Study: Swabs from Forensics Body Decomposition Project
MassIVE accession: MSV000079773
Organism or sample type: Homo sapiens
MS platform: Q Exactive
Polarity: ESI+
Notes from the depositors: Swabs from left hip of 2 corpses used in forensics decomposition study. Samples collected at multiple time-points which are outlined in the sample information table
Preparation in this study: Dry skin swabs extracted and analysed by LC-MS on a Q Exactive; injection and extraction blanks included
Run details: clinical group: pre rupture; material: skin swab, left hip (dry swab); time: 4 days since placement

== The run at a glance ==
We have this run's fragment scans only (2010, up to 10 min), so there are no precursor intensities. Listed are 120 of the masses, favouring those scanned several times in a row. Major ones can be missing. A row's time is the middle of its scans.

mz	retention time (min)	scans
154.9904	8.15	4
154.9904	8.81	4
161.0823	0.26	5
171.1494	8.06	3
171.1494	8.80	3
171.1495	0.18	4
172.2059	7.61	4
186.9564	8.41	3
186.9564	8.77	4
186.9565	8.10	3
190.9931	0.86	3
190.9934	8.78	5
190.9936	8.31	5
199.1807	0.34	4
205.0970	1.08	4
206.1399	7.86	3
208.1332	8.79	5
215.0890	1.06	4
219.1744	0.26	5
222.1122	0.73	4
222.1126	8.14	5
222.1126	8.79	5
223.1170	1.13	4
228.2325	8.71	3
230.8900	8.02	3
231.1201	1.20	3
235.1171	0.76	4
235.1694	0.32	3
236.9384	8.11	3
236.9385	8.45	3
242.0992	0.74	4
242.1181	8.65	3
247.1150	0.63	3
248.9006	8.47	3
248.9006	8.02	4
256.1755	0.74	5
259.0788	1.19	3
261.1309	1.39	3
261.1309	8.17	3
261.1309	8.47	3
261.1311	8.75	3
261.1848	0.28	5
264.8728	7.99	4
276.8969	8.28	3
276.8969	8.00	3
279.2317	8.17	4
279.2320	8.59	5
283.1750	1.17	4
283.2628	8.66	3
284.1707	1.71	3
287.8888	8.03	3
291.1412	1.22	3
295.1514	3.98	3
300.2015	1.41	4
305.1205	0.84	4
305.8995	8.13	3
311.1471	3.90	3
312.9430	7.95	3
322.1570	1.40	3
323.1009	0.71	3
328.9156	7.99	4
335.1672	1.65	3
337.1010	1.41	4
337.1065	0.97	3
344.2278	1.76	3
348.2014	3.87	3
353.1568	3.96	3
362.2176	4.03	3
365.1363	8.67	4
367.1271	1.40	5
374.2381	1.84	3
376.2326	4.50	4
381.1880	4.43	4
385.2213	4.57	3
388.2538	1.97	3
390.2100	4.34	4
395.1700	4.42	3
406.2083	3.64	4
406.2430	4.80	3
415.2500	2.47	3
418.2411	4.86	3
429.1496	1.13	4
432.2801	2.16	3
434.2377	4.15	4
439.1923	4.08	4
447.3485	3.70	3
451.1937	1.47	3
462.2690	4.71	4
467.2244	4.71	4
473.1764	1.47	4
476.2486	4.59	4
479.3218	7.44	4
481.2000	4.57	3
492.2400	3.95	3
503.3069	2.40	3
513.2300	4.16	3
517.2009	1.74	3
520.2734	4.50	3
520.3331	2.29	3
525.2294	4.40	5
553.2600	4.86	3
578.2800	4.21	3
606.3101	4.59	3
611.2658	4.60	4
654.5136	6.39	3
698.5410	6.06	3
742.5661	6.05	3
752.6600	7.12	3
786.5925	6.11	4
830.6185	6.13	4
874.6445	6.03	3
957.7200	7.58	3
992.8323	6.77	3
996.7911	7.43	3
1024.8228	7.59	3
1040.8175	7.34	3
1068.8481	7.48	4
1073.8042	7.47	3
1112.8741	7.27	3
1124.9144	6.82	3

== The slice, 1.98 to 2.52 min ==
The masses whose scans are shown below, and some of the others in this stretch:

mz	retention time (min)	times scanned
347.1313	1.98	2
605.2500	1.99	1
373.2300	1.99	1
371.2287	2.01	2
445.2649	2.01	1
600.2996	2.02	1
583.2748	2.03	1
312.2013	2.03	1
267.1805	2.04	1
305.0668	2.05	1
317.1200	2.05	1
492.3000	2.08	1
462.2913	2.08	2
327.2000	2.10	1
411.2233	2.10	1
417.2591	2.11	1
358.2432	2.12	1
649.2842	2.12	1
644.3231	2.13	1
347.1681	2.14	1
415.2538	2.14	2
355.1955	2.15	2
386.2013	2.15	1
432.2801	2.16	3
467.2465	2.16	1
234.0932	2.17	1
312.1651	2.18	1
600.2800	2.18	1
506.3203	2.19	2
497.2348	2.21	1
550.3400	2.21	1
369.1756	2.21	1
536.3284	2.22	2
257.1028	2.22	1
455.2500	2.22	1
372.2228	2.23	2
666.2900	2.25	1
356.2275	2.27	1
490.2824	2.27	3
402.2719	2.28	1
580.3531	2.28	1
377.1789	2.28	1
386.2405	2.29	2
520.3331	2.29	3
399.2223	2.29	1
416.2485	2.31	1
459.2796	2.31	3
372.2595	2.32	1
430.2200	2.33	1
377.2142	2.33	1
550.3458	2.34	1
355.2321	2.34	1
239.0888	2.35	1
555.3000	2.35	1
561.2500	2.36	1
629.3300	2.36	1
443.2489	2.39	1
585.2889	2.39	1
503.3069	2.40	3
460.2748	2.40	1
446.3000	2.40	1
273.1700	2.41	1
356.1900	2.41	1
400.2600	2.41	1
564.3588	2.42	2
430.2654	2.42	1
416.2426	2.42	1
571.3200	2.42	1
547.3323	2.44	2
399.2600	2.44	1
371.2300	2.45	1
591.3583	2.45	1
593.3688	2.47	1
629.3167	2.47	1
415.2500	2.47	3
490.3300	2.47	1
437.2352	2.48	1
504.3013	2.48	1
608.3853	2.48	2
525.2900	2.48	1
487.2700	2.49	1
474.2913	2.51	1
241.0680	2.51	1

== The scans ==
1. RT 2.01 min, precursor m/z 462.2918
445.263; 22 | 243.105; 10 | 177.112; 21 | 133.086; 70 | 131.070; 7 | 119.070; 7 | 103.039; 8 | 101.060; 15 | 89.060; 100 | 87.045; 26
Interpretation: Likely formula C19H40O11 ([M+NH4]+, ion C19H44NO11+). Estimated probability 0.97.
Assigned peaks:
- 87.045 = C4H7O2+
- 89.060 = C4H9O2+
- 101.060 = C5H9O2+
- 103.039 = C4H7O3+
- 119.070 = C5H11O3+
- 131.070 = C6H11O3+
- 445.263 = C19H41O11+ loss of NH3
Candidates for C19H40O11 [M+NH4]+, with the chance of each:
- OCCOCCOCCOCCOCCOCCOCCOCCOCC(O)CO (in silico) (0.08)
- OCCOCCOCCOCCOCCOCCOCCOCCOCCOCO (0.03)
- other (0.89)

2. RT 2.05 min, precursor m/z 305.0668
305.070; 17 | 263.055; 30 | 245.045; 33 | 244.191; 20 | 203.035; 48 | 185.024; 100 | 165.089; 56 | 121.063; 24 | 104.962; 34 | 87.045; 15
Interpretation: Neutral losses: C2H4O2 to 245.045. Ranked ion formulas (unconfirmed): C10H18NaO7S+, score 0.25. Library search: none.

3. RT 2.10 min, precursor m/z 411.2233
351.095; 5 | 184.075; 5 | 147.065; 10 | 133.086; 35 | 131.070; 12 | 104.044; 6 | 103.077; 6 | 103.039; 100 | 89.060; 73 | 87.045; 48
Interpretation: Likely formula C18H34O10 ([M+H]+, ion C18H35O10+). Estimated probability 0.90.
Assigned peaks:
- 87.045 = C4H7O2+
- 89.060 = C4H9O2+
- 103.039 = C4H7O3+
- 131.070 = C6H11O3+
- 147.065 = C6H11O4+
Candidates for C18H34O10 [M+H]+, with the chance of each:
- O=C1COCCOCCOCCOCCOCCOCCOCCOCCO1 (in silico) (0.15)
- other (0.85)

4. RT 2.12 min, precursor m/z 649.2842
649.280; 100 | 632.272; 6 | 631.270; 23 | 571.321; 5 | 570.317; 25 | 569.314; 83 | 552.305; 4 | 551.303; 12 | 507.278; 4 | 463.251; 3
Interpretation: Tentative composition C24H51NaO16P+. Estimated probability 0.68.
Assigned peaks:
- 507.278 = C22H44NaO11+ loss of C2H7O5P
- 551.303 = C24H48NaO12+ loss of H3PO4
- 569.314 = C24H50NaO13+ loss of HPO3
- 631.270 = C24H49NaO15P+ loss of H2O
- 649.280 = C24H51NaO16P+ precursor
Candidates for C24H51O16P [M+Na]+, with the chance of each:
- O=P(O)(O)OCCOCCOCCOCCOCCOCCOCCOCCOCCOCCOCCOCCO (in silico) (0.21)
- other (0.79)

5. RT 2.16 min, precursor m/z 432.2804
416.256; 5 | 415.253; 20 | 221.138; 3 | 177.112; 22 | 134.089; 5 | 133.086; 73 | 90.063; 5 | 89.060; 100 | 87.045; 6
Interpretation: [M+NH4]+ of C18H38O10, probably Nonaethylene glycol, OCCOCCOCCOCCOCCOCCOCCOCCOCCO. Estimated probability 0.88. Likely class: Organooxygen compounds.
Assigned peaks:
- 87.045 = C4H7O2+
- 89.060 = C4H9O2+ (piece *CCOCCO)
- 415.253 = C18H39O10+ loss of NH3
Candidates for C18H38O10 [M+NH4]+, with the chance of each:
- Nonaethylene glycol, OCCOCCOCCOCCOCCOCCOCCOCCOCCO (0.88)
- other (0.12)

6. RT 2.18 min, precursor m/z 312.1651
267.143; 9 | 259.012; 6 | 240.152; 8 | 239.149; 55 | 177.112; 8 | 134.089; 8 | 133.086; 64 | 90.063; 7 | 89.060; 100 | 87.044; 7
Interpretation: Ranked ion formulas (unconfirmed): C12H26NO8+, score 0.70. If right, neutral C12H22O8, [M+NH4]+. If C12H26NO8+: assigned ions: 267.143 C11H23O7+, 239.149 C10H23O6+, 89.060 C4H9O2+, 87.044 C4H7O2+. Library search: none.

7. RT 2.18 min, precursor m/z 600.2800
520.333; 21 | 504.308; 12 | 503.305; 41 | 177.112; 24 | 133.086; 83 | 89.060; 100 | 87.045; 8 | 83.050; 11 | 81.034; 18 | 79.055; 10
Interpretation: Small ions: 89.060 C4H9O2+, 81.034 C5H5O+, 79.055 C6H7+. Commonly read as 89.060 (polyethylene glycol unit), though other structures fit. Formula: undetermined. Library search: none.

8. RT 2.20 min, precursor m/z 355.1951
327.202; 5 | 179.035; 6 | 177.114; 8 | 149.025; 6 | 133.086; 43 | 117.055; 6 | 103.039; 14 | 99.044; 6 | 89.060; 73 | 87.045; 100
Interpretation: Likely formula C15H30O9 ([M+H]+, ion C15H31O9+). Estimated probability 0.84.
Assigned peaks:
- 87.045 = C4H7O2+
- 89.060 = C4H9O2+
- 99.044 = C5H7O2+
- 103.039 = C4H7O3+
- 117.055 = C5H9O3+
- 179.035 = C9H7O4+
- 327.202 = C14H31O8+ loss of CO
Candidates for C15H30O9 [M+H]+, with the chance of each:
- O=C(O)CCOCCOCCOCCOCCOCCOCCO (0.23)
- COC(=O)COCCOCCOCCOCCOCCOCCO (0.06)
- other (0.71)

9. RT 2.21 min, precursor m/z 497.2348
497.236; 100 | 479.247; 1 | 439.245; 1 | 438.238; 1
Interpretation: Composition C20H42KO11+; not identified further. This ion alone may not settle the call.

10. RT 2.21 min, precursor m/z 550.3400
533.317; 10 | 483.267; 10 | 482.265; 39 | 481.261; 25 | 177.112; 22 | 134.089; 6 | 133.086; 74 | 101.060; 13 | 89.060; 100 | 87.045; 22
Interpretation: Likely formula C23H48O13 ([M+NH4]+, ion C23H52NO13+). A better scan would help confirm this. Estimated probability 0.84.
Assigned peaks:
- 87.045 = C4H7O2+
- 89.060 = C4H9O2+
- 101.060 = C5H9O2+
- 533.317 = C23H49O13+ loss of NH3

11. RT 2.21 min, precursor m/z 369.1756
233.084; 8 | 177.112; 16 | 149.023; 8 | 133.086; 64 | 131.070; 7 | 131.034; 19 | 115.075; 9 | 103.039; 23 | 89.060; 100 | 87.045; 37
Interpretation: Likely formula C15H28O10 ([M+H]+, ion C15H29O10+). Estimated probability 0.70.
Assigned peaks:
- 87.045 = C4H7O2+
- 89.060 = C4H9O2+
- 103.039 = C4H7O3+
- 115.075 = C6H11O2+
- 131.034 = C5H7O4+
- 131.070 = C6H11O3+
- 149.023 = C8H5O3+
Candidates for C15H28O10 [M+H]+, with the chance of each:
- bis[2-[2-(2-hydroxyethoxy)ethoxy]ethyl] propanedioate, O=C(CC(=O)OCCOCCOCCO)OCCOCCOCCO (0.20)
- other (0.80)

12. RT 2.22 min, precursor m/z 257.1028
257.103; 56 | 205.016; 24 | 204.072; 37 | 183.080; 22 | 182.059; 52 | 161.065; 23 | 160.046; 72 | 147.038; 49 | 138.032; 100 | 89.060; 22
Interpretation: Small ions: 89.060 C4H9O2+. Commonly read as 89.060 (polyethylene glycol unit), though other structures fit. Formula: undetermined. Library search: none.

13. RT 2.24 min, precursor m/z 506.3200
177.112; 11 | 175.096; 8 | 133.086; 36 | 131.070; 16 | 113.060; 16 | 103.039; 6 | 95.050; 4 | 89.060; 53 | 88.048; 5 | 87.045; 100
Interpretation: Tentative composition C21H48NO12+. Estimated probability 0.69. Likely class: Organooxygen compounds.
Assigned peaks:
- 87.045 = C4H7O2+
- 89.060 = C4H9O2+
- 95.050 = C6H7O+
- 103.039 = C4H7O3+
- 113.060 = C6H9O2+
- 131.070 = C6H11O3+
- 175.096 = C8H15O4+
Candidates for C21H44O12 [M+NH4]+, with the chance of each:
- OCCOCCOCC(COCCOCCO)(COCCOCCO)COCCOCCO (0.10)
- COC(O)COCCOCCOCCOCCOCCOCCOCCOCCOCCO (0.05)
- other (0.85)

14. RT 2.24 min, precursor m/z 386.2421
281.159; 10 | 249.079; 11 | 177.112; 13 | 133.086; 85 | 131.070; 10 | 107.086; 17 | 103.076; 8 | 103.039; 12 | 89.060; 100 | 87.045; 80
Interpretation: Small ions: 107.086 C8H11+, 103.039 C4H7O3+, 89.060 C4H9O2+, 87.045 C4H7O2+. Commonly read as 89.060 (polyethylene glycol unit), though other structures fit. Formula: undetermined. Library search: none.

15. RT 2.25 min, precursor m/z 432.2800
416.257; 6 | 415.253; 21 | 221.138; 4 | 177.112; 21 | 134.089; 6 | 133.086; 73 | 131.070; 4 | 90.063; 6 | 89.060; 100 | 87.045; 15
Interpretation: [M+NH4]+ of C18H38O10, probably Nonaethylene glycol, OCCOCCOCCOCCOCCOCCOCCOCCOCCO. Estimated probability 0.88. Likely class: Organooxygen compounds.
Assigned peaks:
- 87.045 = C4H7O2+
- 89.060 = C4H9O2+ (piece *CCOCCO)
- 415.253 = C18H39O10+ loss of NH3
Candidates for C18H38O10 [M+NH4]+, with the chance of each:
- Nonaethylene glycol, OCCOCCOCCOCCOCCOCCOCCOCCOCCO (0.88)
- other (0.12)

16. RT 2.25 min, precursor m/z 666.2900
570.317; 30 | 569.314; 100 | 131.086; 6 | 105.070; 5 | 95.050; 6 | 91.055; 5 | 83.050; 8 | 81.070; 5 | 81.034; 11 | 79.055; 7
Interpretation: Small ions: 131.086 C10H11+, 105.070 C8H9+, 83.050 C5H7O+, 81.070 C6H9+, 81.034 C5H5O+, 79.055 C6H7+. Formula: undetermined. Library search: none.

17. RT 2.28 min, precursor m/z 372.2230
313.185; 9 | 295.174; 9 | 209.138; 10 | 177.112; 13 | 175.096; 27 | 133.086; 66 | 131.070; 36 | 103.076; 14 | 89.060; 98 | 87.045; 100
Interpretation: Comes out with scan 8, and together they fit one molecule, C15H30O9, as [M+H]+ there and [M+NH4]+ here. So this ion is probably C15H34NO9+.
Assigned peaks:
- 87.045 = C4H7O2+
- 89.060 = C4H9O2+
- 103.076 = C5H11O2+
- 131.070 = C6H11O3+
- 175.096 = C8H15O4+
- 209.138 = C9H21O5+ loss of C6H13NO4
- 295.174 = C13H27O7+ loss of C2H7NO2
- 313.185 = C13H29O8+ loss of C2H5NO
Candidates for C15H30O9 [M+NH4]+, with the chance of each:
- O=C(O)CCOCCOCCOCCOCCOCCOCCO (0.12)
- CC(=O)OCCOCCOCCOCCOCCOCCOCO (in silico) (0.05)
- CC(=O)OCOCCOCCOCCOCCOCCOCCO (in silico) (0.04)
- other (0.79)

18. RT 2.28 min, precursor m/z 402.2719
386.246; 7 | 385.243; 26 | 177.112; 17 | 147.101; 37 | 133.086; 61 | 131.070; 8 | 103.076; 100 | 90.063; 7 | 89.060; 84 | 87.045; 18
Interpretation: [M+NH4]+ of C17H36O9, probably COCCOCCOCCOCCOCCOCCOCCOCCO. Estimated probability 0.77. Likely class: Organooxygen compounds.
Assigned peaks:
- 87.045 = C4H7O2+
- 89.060 = C4H9O2+
- 103.076 = C5H11O2+ (piece *CCOCCOC)
- 131.070 = C6H11O3+
- 147.101 = C7H15O3+ (piece *CCOCCOCCOC)
- 385.243 = C17H37O9+ loss of NH3
Candidates for C17H36O9 [M+NH4]+, with the chance of each:
- COCCOCCOCCOCCOCCOCCOCCOCCO (0.77)
- other (0.23)

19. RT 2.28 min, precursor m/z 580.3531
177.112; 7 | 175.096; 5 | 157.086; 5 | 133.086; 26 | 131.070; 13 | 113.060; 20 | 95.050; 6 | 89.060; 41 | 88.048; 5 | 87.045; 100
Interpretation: Tentative composition C24H54NO14+. Estimated probability 0.66. Likely class: Organooxygen compounds.
Assigned peaks:
- 87.045 = C4H7O2+
- 89.060 = C4H9O2+
- 95.050 = C6H7O+
- 113.060 = C6H9O2+
- 131.070 = C6H11O3+
- 157.086 = C8H13O3+
- 175.096 = C8H15O4+
Candidates for C24H50O14 [M+NH4]+, with the chance of each:
- OCCOCCOCCOCCOCCOCCOCCOCCOCCOCCOCCOCCOO (0.20)
- OCCOCCOCCOCCOCCOCCOOCCOCCOCCOCCOCCOCCO (0.04)
- other (0.76)

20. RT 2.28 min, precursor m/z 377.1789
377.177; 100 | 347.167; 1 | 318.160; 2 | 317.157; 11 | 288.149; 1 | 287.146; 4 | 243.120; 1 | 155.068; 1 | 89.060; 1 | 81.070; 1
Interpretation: Likely formula C15H30O9 ([M+Na]+, ion C15H30NaO9+). This ion alone may not settle the call. Estimated probability 0.81.
Assigned peaks:
- 81.070 = C6H9+
- 89.060 = C4H9O2+
- 155.068 = C6H12NaO3+
- 243.120 = C10H20NaO5+ loss of C5H10O4
- 287.146 = C12H24NaO6+ loss of C3H6O3
- 317.157 = C13H26NaO7+ loss of C2H4O2
- 347.167 = C14H28NaO8+ loss of CH2O
- 377.177 = C15H30NaO9+ precursor

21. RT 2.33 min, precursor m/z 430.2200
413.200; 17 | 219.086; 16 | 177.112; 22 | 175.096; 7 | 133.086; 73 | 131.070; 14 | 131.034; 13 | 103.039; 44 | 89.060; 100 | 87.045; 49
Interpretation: Small ions: 103.039 C4H7O3+, 89.060 C4H9O2+, 87.045 C4H7O2+. Commonly read as 89.060 (polyethylene glycol unit), though other structures fit. Formula: undetermined. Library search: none.

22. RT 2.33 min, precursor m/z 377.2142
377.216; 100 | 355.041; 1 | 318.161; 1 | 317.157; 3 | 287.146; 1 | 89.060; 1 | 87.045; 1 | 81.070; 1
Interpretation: Likely formula C16H34O8 ([M+Na]+, ion C16H34NaO8+). Estimated probability 0.86. Likely class: Organooxygen compounds. This ion alone may not settle the call.
Assigned peaks:
- 81.070 = C6H9+
- 89.060 = C4H9O2+
- 287.146 = C12H24NaO6+ loss of C4H10O2
- 317.157 = C13H26NaO7+ loss of C3H8O
- 377.216 = C16H34NaO8+ precursor

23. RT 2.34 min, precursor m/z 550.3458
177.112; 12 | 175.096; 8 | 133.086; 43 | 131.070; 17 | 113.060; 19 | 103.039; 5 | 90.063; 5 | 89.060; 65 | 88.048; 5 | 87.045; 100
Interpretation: Likely formula C23H48O13 ([M+NH4]+, ion C23H52NO13+). Estimated probability 0.87.
Assigned peaks:
- 87.045 = C4H7O2+
- 89.060 = C4H9O2+
- 103.039 = C4H7O3+
- 113.060 = C6H9O2+
- 131.070 = C6H11O3+
- 175.096 = C8H15O4+

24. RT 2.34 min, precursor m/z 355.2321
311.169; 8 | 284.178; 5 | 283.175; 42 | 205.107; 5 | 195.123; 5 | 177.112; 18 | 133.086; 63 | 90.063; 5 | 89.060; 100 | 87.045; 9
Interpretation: Appears at about the same time as scan 22, and together they fit one molecule, C16H34O8, as [M+Na]+ there and [M+H]+ here. The ion is then C16H35O8+.
Assigned peaks:
- 87.045 = C4H7O2+
- 89.060 = C4H9O2+
- 195.123 = C8H19O5+ loss of C8H16O3
- 283.175 = C12H27O7+ loss of C4H8O
- 311.169 = C13H27O8+ loss of C3H8
Candidates for C16H34O8 [M+H]+, with the chance of each:
- CCC(CO)(COCCOCCO)COCCOCCOCCO (in silico) (0.11)
- other (0.89)

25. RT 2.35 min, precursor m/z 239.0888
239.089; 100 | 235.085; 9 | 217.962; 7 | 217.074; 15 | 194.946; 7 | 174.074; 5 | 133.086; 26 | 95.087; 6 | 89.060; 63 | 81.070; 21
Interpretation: Tentative composition C10H16NaO5+. Estimated probability 0.57.
Assigned peaks:
- 81.070 = C6H9+ loss of C4H7NaO5
- 89.060 = C4H9O2+ loss of C6H7NaO3
- 239.089 = C10H16NaO5+ precursor

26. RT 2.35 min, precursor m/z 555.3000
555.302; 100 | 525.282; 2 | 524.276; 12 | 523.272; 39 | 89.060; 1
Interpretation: Comes out with scan 23, and the two masses fit one molecule, C23H48O13, as [M+NH4]+ there and [M+Na]+ here. So this ion is probably C23H48NaO13+.
Assigned peaks:
- 523.272 = C22H44NaO12+ loss of CH4O
- 555.302 = C23H48NaO13+ precursor

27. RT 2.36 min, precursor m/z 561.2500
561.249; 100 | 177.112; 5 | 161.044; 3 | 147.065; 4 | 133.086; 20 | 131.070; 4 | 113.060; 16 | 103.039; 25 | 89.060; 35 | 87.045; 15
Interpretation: Small ions: 103.039 C4H7O3+, 89.060 C4H9O2+, 87.045 C4H7O2+. Commonly read as 89.060 (polyethylene glycol unit), though other structures fit. Ranked ion formulas (unconfirmed): C21H41N2O15+, score 0.20; C33H37O8+, score 0.15. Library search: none.

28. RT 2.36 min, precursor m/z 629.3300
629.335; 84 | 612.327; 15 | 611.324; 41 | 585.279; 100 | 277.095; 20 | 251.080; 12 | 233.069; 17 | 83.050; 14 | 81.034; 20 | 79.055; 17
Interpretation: Neutral losses: H2O to 611.324. Small ions: 83.050 C5H7O+, 81.034 C5H5O+, 79.055 C6H7+. Formula: undetermined. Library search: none.

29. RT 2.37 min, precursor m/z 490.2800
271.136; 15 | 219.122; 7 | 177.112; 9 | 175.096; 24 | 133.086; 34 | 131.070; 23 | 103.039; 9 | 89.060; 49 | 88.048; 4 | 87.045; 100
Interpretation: Small ions: 103.039 C4H7O3+, 89.060 C4H9O2+, 87.045 C4H7O2+. Commonly read as 89.060 (polyethylene glycol unit), though other structures fit. Ranked ion formulas (unconfirmed): C27H40NO7+, score 0.44; C24H44NO7S+, score 0.14. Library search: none.

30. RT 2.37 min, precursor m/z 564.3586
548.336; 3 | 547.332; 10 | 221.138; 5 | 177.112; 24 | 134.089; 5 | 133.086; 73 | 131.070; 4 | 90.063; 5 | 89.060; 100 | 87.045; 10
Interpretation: Level 2: dodecaethylene glycol | C24H50O13 | [M+NH4]+ | OCCOCCOCCOCCOCCOCCOCCOCCOCCOCCOCCOCCO. Belongs to Organic oxygen compounds / Organooxygen compounds.
Assigned peaks:
- 87.045 = C4H7O2+
- 89.060 = C4H9O2+ (piece *CCOCCO)
- 131.070 = C6H11O3+
- 221.138 = C10H21O5+ (piece *CCOCCOCCOCCOCCO)
- 547.332 = C24H51O13+ loss of NH3

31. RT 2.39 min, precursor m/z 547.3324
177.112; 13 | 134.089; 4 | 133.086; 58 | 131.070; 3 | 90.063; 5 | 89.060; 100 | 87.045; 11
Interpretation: Elutes with scan 30, and the two masses fit one molecule, C24H50O13, as [M+NH4]+ there and [M+H]+ here. [M+H]+ of C24H50O13, probably dodecaethylene glycol, OCCOCCOCCOCCOCCOCCOCCOCCOCCOCCOCCOCCO. Estimated probability 0.84. Likely class: Organooxygen compounds.
Assigned peaks:
- 87.045 = C4H7O2+
- 89.060 = C4H9O2+ (piece *CCOCCO)
Candidates for C24H50O13 [M+H]+, with the chance of each:
- dodecaethylene glycol, OCCOCCOCCOCCOCCOCCOCCOCCOCCOCCOCCOCCO (0.84)
- other (0.16)

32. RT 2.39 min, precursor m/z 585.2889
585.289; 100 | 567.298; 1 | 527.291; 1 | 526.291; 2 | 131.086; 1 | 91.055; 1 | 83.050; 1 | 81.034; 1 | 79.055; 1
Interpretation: Elutes with scan 30, and the two masses fit one molecule, C24H50O13, as [M+NH4]+ there and [M+K]+ here. So this ion is probably C24H50KO13+.

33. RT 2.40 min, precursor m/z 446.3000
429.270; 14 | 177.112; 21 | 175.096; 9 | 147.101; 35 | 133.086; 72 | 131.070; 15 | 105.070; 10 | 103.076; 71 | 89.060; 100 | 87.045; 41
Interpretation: Small ions: 105.070 C8H9+, 89.060 C4H9O2+, 87.045 C4H7O2+. Commonly read as 89.060 (polyethylene glycol unit), though other structures fit. Formula: undetermined. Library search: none.

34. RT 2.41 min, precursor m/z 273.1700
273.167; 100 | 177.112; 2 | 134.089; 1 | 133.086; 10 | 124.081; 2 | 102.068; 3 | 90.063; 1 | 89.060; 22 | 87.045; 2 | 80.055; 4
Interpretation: Ranked ion formulas (unconfirmed): C14H25O5+, score 0.71. If right, neutral C14H24O5, [M+H]+. If C14H25O5+: assigned ions: 89.060 C4H9O2+, 87.045 C4H7O2+. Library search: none.

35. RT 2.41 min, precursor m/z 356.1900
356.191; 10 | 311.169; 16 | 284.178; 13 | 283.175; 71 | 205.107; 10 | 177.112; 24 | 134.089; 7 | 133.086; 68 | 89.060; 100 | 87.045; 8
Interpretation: Neutral losses: CH3NO to 311.169. Small ions: 89.060 C4H9O2+, 87.045 C4H7O2+. Commonly read as 89.060 (polyethylene glycol unit), though other structures fit. Ranked ion formulas (unconfirmed): C14H30NO9+, score 0.49; C18H30NO4S+, score 0.15. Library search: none.

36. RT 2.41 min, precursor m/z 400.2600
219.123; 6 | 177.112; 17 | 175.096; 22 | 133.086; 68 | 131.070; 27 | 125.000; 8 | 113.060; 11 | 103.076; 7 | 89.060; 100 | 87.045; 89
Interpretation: Tentative composition C18H39O9+. The selected precursor is its M+1 isotope peak. Estimated probability 0.56.

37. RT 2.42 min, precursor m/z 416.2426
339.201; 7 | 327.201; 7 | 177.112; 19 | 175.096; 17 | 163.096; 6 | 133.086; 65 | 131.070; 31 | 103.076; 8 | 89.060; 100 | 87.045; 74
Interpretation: Tentative composition C24H34NO5+. This spectrum alone may not be enough to confirm it. Estimated probability 0.52.
Assigned peaks:
- 87.045 = C4H7O2+
- 103.076 = C5H11O2+
- 131.070 = C6H11O3+
- 163.096 = C7H15O4+
- 175.096 = C8H15O4+

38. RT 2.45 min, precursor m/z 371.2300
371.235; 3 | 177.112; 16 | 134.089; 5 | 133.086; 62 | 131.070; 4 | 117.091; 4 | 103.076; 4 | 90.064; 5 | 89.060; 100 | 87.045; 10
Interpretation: [M+H]+ of C16H34O9, probably Octaethylene glycol, OCCOCCOCCOCCOCCOCCOCCOCCO. Estimated probability 0.76. Likely class: Organooxygen compounds.
Assigned peaks:
- 87.045 = C4H7O2+
- 89.060 = C4H9O2+ (piece *CCOCCO)
Candidates for C16H34O9 [M+H]+, with the chance of each:
- Octaethylene glycol, OCCOCCOCCOCCOCCOCCOCCOCCO (0.76)
- other (0.24)

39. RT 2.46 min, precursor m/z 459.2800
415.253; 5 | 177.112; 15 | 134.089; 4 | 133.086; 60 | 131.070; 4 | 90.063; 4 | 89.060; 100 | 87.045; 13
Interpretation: Tentative: decaethylene glycol (C20H42O11, [M+H]+), OCCOCCOCCOCCOCCOCCOCCOCCOCCOCCO, or a close isomer. Belongs to Organooxygen compounds.
Assigned peaks:
- 87.045 = C4H7O2+
- 89.060 = C4H9O2+
- 131.070 = C6H11O3+
- 415.253 = C18H39O10+ loss of C2H4O

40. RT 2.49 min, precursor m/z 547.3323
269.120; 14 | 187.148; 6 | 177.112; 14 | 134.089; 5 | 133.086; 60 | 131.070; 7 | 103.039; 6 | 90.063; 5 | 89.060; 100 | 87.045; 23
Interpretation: Comes out with scan 30, and together they fit one molecule, C24H50O13, as [M+NH4]+ there and [M+H]+ here. [M+H]+ of C24H50O13, probably dodecaethylene glycol, OCCOCCOCCOCCOCCOCCOCCOCCOCCOCCOCCOCCO. Estimated probability 0.80. Likely class: Organooxygen compounds.
Assigned peaks:
- 87.045 = C4H7O2+
- 89.060 = C4H9O2+ (piece *CCOCCO)
- 103.039 = C4H7O3+
- 131.070 = C6H11O3+
- 187.148 = C14H19+
Candidates for C24H50O13 [M+H]+, with the chance of each:
- dodecaethylene glycol, OCCOCCOCCOCCOCCOCCOCCOCCOCCOCCOCCOCCO (0.80)
- other (0.20)

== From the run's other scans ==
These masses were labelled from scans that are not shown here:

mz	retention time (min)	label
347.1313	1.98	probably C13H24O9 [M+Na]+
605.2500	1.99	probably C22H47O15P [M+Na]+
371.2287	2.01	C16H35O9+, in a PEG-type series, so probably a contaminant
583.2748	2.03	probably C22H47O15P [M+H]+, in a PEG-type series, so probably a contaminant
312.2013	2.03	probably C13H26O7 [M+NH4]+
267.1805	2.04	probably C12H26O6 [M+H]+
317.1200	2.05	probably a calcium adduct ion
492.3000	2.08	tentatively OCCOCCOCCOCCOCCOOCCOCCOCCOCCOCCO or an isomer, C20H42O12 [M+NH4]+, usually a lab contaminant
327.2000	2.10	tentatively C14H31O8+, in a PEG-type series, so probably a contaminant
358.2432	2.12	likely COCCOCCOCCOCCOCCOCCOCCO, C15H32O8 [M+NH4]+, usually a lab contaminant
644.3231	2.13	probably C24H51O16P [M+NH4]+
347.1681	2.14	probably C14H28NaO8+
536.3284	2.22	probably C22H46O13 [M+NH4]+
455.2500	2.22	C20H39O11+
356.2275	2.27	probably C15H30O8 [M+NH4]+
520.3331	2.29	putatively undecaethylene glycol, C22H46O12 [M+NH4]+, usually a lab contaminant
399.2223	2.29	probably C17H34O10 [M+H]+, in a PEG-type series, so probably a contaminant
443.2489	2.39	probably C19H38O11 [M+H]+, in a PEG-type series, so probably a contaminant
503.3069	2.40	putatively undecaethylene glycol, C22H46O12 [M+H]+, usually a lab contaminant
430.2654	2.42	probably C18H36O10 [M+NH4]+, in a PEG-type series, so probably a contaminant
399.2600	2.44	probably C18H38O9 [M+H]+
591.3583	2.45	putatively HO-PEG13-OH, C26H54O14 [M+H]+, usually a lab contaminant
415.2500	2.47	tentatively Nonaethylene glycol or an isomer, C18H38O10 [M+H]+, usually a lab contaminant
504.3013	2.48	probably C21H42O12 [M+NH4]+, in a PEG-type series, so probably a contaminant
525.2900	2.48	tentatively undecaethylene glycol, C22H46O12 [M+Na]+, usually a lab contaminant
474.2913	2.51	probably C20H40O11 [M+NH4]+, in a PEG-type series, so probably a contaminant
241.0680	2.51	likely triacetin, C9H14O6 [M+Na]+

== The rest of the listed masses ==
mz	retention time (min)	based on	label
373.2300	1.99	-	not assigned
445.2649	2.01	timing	probably [M+H]+ of the molecule that gives 462.2913 (C19H40O11), in a PEG-type series, so probably a contaminant
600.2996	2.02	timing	probably [M+NH4]+ of the molecule that gives 583.2748 (C22H47O15P), in a PEG-type series, so probably a contaminant
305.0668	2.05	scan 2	not assigned
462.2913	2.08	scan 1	probably C19H40O11 [M+NH4]+, in a PEG-type series, so probably a contaminant
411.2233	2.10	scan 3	probably C18H34O10 [M+H]+
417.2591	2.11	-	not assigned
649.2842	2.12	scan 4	tentatively C24H51NaO16P+
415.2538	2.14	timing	probably [M+H]+ of the molecule that gives 432.2801 (likely Nonaethylene glycol), usually a lab contaminant
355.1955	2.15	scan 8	probably C15H30O9 [M+H]+, in a PEG-type series, so probably a contaminant
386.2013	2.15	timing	probably [M+NH4]+ of the molecule that gives 369.1756 (C15H28O10)
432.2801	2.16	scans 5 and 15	likely Nonaethylene glycol, C18H38O10 [M+NH4]+, usually a lab contaminant
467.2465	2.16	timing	probably [M+Na]+ of the molecule that gives 462.2913 (C19H40O11), in a PEG-type series, so probably a contaminant
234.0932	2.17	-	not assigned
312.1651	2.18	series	likely an ethoxylated polymer, in a series with steps of C2H4O
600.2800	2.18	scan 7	not assigned
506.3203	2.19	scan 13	tentatively C21H48NO12+, in a PEG-type series, so probably a contaminant
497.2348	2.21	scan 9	probably C20H42KO11+
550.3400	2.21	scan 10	probably C23H48O13 [M+NH4]+
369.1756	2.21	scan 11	probably C15H28O10 [M+H]+
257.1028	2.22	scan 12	not assigned
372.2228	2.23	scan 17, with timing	probably [M+NH4]+ of the molecule that gives 355.1955 (C15H30O9), in a PEG-type series, so probably a contaminant
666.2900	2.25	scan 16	not assigned
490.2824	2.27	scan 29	not assigned
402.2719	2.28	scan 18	likely COCCOCCOCCOCCOCCOCCOCCOCCO, C17H36O9 [M+NH4]+, usually a lab contaminant
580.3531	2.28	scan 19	tentatively C24H54NO14+
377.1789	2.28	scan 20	probably C15H30O9 [M+Na]+
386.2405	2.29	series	likely an ethoxylated polymer, in a series with steps of C2H4O
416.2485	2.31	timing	probably [M+NH4]+ of the molecule that gives 399.2223 (C17H34O10), in a PEG-type series, so probably a contaminant
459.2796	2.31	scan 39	tentatively decaethylene glycol or an isomer, C20H42O11 [M+H]+, usually a lab contaminant
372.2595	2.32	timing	probably [M+NH4]+ of the molecule that gives 377.2142 (C16H34O8)
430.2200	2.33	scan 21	not assigned
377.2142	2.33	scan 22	probably C16H34O8 [M+Na]+
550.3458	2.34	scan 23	probably C23H48O13 [M+NH4]+, in a PEG-type series, so probably a contaminant
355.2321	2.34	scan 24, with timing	probably [M+H]+ of the molecule that gives 377.2142 (C16H34O8)
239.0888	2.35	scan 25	tentatively C10H16NaO5+
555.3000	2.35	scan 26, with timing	probably [M+Na]+ of the molecule that gives 550.3458 (C23H48O13), in a PEG-type series, so probably a contaminant
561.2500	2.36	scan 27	not assigned
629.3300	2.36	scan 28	not assigned
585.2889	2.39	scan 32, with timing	probably [M+K]+ of the molecule that gives 547.3323 (likely dodecaethylene glycol), usually a lab contaminant
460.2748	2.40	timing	probably [M+NH4]+ of the molecule that gives 443.2489 (C19H38O11), in a PEG-type series, so probably a contaminant
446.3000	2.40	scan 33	not assigned
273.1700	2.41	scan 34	not assigned
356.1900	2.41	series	likely an ethoxylated polymer, in a series with steps of C2H4O
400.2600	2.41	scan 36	perhaps an isotope peak of C18H39O9+
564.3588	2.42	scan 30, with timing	probably [M+NH4]+ of the molecule that gives 547.3323 (likely dodecaethylene glycol), usually a lab contaminant
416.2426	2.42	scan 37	tentatively C24H34NO5+
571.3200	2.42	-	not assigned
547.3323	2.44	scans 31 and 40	likely dodecaethylene glycol, C24H50O13 [M+H]+, usually a lab contaminant
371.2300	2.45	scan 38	likely Octaethylene glycol, C16H34O9 [M+H]+, usually a lab contaminant
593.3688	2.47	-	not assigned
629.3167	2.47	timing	probably [M+K]+ of the molecule that gives 591.3583 (putatively HO-PEG13-OH), usually a lab contaminant
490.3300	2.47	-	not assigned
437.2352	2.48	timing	probably [M+Na]+ of the molecule that gives 415.2500 (tentatively Nonaethylene glycol or an isomer), usually a lab contaminant
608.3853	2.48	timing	probably [M+NH4]+ of the molecule that gives 591.3583 (putatively HO-PEG13-OH), usually a lab contaminant
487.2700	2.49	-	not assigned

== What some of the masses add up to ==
- At 2.03 min, 2 masses probably come from one molecule, C22H47O15P, in a PEG-type series, so probably a contaminant: 583.2748 [M+H]+ and 600.2996 [M+NH4]+.
- At 2.08 min, 3 masses probably come from one molecule, C19H40O11, in a PEG-type series, so probably a contaminant: 462.2913 [M+NH4]+, 445.2649 [M+H]+ and 467.2465 [M+Na]+.
- At 2.15 min, 2 masses probably come from one molecule, C15H30O9, in a PEG-type series, so probably a contaminant: 355.1955 [M+H]+ and 372.2228 [M+NH4]+.
- At 2.16 min, 2 masses probably come from one molecule, likely Nonaethylene glycol (C18H38O10), usually a lab contaminant: 432.2801 [M+NH4]+ and 415.2538 [M+H]+.
- At 2.21 min, 2 masses probably come from one molecule, C15H28O10: 369.1756 [M+H]+ and 386.2013 [M+NH4]+.
- At 2.29 min, 2 masses probably come from one molecule, C17H34O10, in a PEG-type series, so probably a contaminant: 399.2223 [M+H]+ and 416.2485 [M+NH4]+.
- At 2.33 min, 3 masses probably come from one molecule, C16H34O8: 377.2142 [M+Na]+, 355.2321 [M+H]+ and 372.2595 [M+NH4]+.
- At 2.34 min, 2 masses probably come from one molecule, C23H48O13, in a PEG-type series, so probably a contaminant: 550.3458 [M+NH4]+ and 555.3000 [M+Na]+.
- At 2.39 min, 2 masses probably come from one molecule, C19H38O11, in a PEG-type series, so probably a contaminant: 443.2489 [M+H]+ and 460.2748 [M+NH4]+.
- At 2.44 min, 3 masses probably come from one molecule, likely dodecaethylene glycol (C24H50O13), usually a lab contaminant: 547.3323 [M+H]+, 564.3588 [M+NH4]+ and 585.2889 [M+K]+.
- At 2.45 min, 3 masses probably come from one molecule, putatively HO-PEG13-OH (C26H54O14), usually a lab contaminant: 591.3583 [M+H]+, 608.3853 [M+NH4]+ and 629.3167 [M+K]+.
- At 2.47 min, 2 masses probably come from one molecule, tentatively Nonaethylene glycol or an isomer (C18H38O10), usually a lab contaminant: 415.2500 [M+H]+ and 437.2352 [M+Na]+.